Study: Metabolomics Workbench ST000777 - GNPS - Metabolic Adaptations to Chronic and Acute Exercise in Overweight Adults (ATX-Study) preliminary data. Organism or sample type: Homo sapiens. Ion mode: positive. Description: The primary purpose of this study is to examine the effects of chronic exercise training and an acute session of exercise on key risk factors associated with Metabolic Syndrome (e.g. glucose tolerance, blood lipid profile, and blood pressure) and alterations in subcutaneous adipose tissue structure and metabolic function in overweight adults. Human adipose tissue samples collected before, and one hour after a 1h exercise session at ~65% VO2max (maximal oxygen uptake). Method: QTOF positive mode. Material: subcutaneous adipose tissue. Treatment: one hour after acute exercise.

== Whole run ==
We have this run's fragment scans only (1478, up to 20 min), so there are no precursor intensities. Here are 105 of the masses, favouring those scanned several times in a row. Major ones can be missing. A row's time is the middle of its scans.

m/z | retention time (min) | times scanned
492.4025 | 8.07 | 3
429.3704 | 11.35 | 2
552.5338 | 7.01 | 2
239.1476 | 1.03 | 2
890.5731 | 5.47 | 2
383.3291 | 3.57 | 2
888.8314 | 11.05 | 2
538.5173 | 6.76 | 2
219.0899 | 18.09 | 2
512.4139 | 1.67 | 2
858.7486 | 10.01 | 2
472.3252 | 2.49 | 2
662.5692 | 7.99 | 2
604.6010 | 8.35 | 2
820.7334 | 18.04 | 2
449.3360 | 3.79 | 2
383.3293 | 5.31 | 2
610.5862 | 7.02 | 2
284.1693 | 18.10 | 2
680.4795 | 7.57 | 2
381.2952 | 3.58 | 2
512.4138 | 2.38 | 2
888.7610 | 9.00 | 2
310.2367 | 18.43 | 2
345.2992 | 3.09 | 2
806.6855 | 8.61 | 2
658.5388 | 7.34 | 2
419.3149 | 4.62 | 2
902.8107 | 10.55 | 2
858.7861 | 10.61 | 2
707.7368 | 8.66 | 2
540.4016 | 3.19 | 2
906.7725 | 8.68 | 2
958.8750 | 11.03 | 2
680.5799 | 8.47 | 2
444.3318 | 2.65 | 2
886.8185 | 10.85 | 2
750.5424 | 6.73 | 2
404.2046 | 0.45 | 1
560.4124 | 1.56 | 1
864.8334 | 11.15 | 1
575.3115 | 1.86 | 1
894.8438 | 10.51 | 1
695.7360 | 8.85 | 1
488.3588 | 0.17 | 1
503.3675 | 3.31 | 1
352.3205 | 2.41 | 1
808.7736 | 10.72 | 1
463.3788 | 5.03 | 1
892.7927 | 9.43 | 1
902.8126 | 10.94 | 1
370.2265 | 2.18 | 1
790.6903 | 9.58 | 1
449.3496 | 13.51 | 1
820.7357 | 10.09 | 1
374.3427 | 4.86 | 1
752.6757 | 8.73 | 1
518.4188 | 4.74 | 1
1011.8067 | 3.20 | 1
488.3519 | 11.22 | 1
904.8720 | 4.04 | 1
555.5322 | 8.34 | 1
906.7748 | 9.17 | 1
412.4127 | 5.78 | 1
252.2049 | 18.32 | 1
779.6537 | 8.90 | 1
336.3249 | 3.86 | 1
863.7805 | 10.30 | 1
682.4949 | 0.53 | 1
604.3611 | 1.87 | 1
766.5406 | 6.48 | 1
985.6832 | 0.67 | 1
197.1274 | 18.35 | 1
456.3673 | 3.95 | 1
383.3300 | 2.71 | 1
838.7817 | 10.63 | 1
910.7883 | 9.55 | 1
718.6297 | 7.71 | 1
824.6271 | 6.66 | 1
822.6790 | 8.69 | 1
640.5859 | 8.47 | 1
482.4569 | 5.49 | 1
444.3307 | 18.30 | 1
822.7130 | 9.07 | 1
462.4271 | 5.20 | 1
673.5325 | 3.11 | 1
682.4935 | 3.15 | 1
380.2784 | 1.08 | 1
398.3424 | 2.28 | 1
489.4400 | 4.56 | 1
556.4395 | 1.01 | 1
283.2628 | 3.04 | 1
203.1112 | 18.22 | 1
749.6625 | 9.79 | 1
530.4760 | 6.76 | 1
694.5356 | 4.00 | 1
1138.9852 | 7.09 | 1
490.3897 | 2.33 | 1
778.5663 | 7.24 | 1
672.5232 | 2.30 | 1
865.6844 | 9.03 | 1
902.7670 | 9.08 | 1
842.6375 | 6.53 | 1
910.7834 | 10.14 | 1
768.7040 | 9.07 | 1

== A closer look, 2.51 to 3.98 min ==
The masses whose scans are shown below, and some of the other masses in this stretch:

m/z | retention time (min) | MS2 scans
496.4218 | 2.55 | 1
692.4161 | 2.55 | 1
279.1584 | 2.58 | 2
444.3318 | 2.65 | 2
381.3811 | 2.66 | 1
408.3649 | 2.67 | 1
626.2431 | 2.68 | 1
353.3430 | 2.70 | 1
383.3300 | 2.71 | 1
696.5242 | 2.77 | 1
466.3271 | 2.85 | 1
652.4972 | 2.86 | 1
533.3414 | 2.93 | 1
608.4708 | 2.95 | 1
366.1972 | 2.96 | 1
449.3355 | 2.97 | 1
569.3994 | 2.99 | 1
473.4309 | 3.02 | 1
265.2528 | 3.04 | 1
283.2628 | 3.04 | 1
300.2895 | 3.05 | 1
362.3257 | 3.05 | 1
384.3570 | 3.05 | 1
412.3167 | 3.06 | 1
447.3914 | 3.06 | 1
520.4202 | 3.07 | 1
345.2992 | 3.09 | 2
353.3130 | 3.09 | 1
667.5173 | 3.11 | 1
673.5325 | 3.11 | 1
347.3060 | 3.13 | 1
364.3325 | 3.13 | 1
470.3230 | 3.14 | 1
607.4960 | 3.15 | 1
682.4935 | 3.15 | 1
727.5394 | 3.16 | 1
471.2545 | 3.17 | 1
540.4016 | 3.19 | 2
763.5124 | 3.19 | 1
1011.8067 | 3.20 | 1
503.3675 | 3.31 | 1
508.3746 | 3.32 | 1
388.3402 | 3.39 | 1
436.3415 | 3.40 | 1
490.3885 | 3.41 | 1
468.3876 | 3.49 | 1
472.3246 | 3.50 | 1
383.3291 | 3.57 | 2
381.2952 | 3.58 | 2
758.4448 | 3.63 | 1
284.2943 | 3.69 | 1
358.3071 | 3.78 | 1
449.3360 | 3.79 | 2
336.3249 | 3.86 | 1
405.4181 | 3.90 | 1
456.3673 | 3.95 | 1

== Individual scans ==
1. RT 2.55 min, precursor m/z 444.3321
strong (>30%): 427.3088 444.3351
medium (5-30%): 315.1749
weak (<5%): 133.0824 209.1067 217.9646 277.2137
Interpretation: Ion formula C24H46NO6+; adduct and structure open. This scan alone may not settle the call.

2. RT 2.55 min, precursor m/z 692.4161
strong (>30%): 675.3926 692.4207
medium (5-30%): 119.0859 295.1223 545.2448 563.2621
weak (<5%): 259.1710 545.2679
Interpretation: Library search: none. No confident formula. Mass differences fit NH3 to 675.3926. Small ions: 119.0859 C9H11+.

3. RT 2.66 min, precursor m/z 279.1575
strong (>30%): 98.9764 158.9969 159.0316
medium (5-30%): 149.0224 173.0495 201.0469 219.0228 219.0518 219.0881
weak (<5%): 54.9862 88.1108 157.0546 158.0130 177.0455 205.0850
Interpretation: Probably not a sample metabolite as such: calcium adduct ion, CaC10H27N2O4+. Estimated probability 0.73.

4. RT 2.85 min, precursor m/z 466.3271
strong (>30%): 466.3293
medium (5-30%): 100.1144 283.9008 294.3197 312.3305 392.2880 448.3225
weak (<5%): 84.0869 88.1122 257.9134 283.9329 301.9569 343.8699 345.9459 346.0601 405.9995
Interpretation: Best ion formula, uncertain: C23H49NO6P+. The call may need more than this one scan.

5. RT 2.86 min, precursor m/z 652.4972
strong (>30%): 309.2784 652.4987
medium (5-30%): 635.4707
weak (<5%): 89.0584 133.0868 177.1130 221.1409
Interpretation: Ion C34H70NO10+, likely [M+NH4]+ of C34H66O10; structure open. Estimated probability 0.99.
Fragment ions: 652.4987 precursor | 635.4707 C34H67O10+ loss of NH3 | 309.2784 C20H37O2+
Ranked candidates for C34H66O10 [M+NH4]+: CCCCCCCCC=CCCCCCCCC(=O)OCCOCCOCCOCCOCCOCCOCCOCCO, p=46% | something else, p=54%

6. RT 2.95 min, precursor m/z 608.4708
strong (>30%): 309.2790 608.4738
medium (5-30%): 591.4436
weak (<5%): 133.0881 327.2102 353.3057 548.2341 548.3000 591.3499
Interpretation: Ion C32H66NO9+, likely [M+NH4]+ of C32H62O9; structure open. Estimated probability 1.00.
Fragment ions: 608.4738 precursor | 591.4436 C32H63O9+ loss of NH3 | 309.2790 C20H37O2+
Ranked candidates for C32H62O9 [M+NH4]+: CCCCCCCCC=CCCCCCCCC(=O)OCCOCCOCCOCCOCCOCCOCCO (in silico), p=16% | something else, p=84%

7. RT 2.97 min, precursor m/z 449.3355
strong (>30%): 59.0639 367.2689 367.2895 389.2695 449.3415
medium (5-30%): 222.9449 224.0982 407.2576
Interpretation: Ion formula C26H45N2O4+; adduct and structure open. This ion alone may not settle the call.

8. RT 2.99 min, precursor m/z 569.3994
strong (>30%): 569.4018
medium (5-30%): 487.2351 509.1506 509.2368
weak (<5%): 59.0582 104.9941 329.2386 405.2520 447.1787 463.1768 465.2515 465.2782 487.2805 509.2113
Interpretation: Best ion formula, uncertain: C30H58NaO8+. This ion alone may not settle the call.

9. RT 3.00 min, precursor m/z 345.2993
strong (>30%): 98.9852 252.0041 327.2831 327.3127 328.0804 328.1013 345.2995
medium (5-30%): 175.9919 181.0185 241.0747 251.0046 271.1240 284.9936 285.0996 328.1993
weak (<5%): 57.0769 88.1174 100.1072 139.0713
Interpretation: Best ion formula, uncertain: C20H41O4+. This scan alone may not settle the call.

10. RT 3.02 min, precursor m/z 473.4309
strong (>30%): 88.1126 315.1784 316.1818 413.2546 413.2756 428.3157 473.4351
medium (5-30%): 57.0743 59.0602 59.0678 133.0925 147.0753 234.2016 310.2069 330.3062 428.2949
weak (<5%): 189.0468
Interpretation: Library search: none. No confident formula. Small ions: 88.1126 C5H14N+, 59.0602 C2H7N2+.

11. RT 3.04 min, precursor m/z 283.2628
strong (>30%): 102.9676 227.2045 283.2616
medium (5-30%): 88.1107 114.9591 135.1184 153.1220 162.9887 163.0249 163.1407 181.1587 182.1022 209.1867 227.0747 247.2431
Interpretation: Ion formula C18H35O2+; adduct and structure open. This scan alone may not settle the call.

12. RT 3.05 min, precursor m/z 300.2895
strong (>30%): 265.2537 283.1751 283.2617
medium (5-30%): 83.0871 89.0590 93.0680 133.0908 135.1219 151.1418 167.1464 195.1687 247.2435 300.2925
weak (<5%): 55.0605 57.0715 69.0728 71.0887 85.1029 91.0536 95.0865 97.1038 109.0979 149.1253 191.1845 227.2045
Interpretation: A weak lead: FA 18:1, C18H34O2, [M+NH4]+. Estimated probability 0.70.
Fragment ions: 300.2925 precursor | 283.2617 C18H35O2+ loss of NH3 | 265.2537 C18H33O+ loss of H2O + NH3 | 247.2435 C18H31+ loss of 2 H2O + NH3 | 91.0536 C7H7+

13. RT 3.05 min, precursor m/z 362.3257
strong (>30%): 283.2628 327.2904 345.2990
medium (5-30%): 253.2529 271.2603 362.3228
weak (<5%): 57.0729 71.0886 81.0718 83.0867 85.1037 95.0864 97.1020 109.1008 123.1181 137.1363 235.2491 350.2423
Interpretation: Probably MG 17:0, C20H40O4, as [M+NH4]+. Estimated probability 0.82.
Fragment ions: 362.3228 precursor | 345.2990 C20H41O4+ loss of NH3 | 327.2904 C20H39O3+ loss of H2O + NH3 | 283.2628 C18H35O2+ | 253.2529 C17H33O+

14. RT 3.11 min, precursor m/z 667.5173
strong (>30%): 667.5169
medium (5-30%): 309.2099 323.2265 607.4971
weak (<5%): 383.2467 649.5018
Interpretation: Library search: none. Formula candidates: C36H77O6P2+, score 0.18. Mass differences fit C2H4O2 to 607.4971.

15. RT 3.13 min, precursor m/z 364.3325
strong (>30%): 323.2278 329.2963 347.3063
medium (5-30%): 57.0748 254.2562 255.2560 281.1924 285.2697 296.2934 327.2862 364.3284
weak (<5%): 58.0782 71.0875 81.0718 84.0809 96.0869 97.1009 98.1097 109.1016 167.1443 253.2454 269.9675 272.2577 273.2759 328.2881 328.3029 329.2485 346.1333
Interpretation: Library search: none. No confident formula. Mass differences fit NH3 to 347.3063, H2O + NH3 to 329.2963.

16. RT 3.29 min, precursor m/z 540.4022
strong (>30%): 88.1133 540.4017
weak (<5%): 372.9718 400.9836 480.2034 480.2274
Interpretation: Best ion formula, uncertain: C34H54NO4+.

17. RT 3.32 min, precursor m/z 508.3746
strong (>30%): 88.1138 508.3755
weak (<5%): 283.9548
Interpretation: Best ion formula, uncertain: C28H55KNO4+. This ion alone may not settle the call.

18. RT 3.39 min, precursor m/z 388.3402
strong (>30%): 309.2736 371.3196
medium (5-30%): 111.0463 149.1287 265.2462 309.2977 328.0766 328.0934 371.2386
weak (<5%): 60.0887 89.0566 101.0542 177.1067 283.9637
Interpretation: Ion formula C22H46NO4+; adduct and structure open. This scan alone may not settle the call. Much of the strong signal is not assigned to this ion.

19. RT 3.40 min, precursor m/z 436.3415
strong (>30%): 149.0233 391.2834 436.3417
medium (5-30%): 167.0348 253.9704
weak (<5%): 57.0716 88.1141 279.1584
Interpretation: Ion C26H46NO4+, likely [M+NH4]+ of C26H42O4; structure open. Estimated probability 0.93.
Fragment ions: 436.3417 precursor | 391.2834 C24H39O4+ loss of C2H7N | 167.0348 C8H7O4+ | 149.0233 C8H5O3+

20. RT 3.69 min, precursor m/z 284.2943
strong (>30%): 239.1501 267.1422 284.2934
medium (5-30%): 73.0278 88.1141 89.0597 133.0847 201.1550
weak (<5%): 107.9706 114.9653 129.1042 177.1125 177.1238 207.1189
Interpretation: Best ion formula, uncertain: C18H38NO+. Much of the strong signal is not assigned to this ion.

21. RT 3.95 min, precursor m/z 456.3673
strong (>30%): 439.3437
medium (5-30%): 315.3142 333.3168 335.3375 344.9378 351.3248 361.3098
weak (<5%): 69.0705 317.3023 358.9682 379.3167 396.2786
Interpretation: Ion C26H50NO5+, likely [M+NH4]+ of C26H46O5; structure open. Estimated probability 0.93.
Fragment ions: 439.3437 C26H47O5+ loss of NH3 | 361.3098 C24H41O2+ | 351.3248 C23H43O2+ | 333.3168 C23H41O+
Ranked candidates for C26H46O5 [M+NH4]+: CCCCCCCCCCCCCCCCCC=C1CC(CO)(COC(C)=O)OC1=O, p=46% | something else, p=54%

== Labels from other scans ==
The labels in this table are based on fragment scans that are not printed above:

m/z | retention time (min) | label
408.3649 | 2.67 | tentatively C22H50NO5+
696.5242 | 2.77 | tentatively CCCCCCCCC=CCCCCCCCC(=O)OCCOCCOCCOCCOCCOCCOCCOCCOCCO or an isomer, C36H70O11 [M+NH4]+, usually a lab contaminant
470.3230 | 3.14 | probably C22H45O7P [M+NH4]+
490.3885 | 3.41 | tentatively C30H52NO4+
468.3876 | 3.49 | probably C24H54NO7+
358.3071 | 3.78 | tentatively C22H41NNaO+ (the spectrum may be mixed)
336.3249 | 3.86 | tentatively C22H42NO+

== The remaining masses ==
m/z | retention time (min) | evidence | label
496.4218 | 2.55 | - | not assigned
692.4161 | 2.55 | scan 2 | not assigned
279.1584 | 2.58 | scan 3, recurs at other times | probably a calcium adduct ion (perhaps background, or a peak's tail)
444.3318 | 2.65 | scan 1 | probably C24H46NO6+
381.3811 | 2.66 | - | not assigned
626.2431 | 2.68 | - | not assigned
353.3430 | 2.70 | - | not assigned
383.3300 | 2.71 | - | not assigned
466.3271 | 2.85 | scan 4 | tentatively C23H49NO6P+
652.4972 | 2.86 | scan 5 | probably C34H66O10 [M+NH4]+, in a PEG-type series, so probably a contaminant
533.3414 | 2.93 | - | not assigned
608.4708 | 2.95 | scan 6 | probably C32H62O9 [M+NH4]+, in a PEG-type series, so probably a contaminant
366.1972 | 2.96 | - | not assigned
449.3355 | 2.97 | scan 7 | probably C26H45N2O4+
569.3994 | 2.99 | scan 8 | tentatively C30H58NaO8+
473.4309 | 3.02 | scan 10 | not assigned
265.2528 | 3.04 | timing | probably [M+H-H2O]+ of the molecule that gives 300.2895 (tentatively FA 18:1)
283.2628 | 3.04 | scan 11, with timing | probably [M+H]+ of the molecule that gives 300.2895 (tentatively FA 18:1)
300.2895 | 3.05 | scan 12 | tentatively FA 18:1, C18H34O2 [M+NH4]+
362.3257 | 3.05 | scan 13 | likely MG 17:0, C20H40O4 [M+NH4]+
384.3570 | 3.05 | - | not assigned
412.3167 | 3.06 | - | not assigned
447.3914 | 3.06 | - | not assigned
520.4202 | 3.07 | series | probably an ethoxylated polymer, in a series 44.026 Da apart in neutral mass
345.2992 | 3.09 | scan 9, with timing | probably [M+H]+ of the molecule that gives 362.3257 (likely MG 17:0)
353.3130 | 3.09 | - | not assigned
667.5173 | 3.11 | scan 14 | not assigned
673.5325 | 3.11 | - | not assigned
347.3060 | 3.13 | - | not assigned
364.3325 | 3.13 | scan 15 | not assigned
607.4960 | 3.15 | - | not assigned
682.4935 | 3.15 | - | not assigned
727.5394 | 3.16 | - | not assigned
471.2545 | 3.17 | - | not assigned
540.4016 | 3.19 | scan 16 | tentatively C34H54NO4+
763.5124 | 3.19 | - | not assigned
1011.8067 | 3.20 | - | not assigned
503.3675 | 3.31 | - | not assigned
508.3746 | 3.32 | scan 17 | tentatively C28H55KNO4+
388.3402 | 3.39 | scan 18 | probably C22H46NO4+ (the spectrum may be mixed)
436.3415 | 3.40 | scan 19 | probably C26H42O4 [M+NH4]+
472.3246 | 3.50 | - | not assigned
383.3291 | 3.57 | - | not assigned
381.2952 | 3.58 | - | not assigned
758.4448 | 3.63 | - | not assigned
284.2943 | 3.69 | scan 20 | tentatively C18H38NO+ (the spectrum may be mixed)
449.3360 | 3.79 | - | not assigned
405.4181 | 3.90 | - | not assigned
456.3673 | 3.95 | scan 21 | probably C26H46O5 [M+NH4]+

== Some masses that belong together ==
- At 3.05 min, 3 masses probably come from one molecule, tentatively FA 18:1 (C18H34O2): 300.2895 [M+NH4]+, 283.2628 [M+H]+ and 265.2528 [M+H-H2O]+.
- At 3.05 min, 2 masses probably come from one molecule, likely MG 17:0 (C20H40O4): 362.3257 [M+NH4]+ and 345.2992 [M+H]+.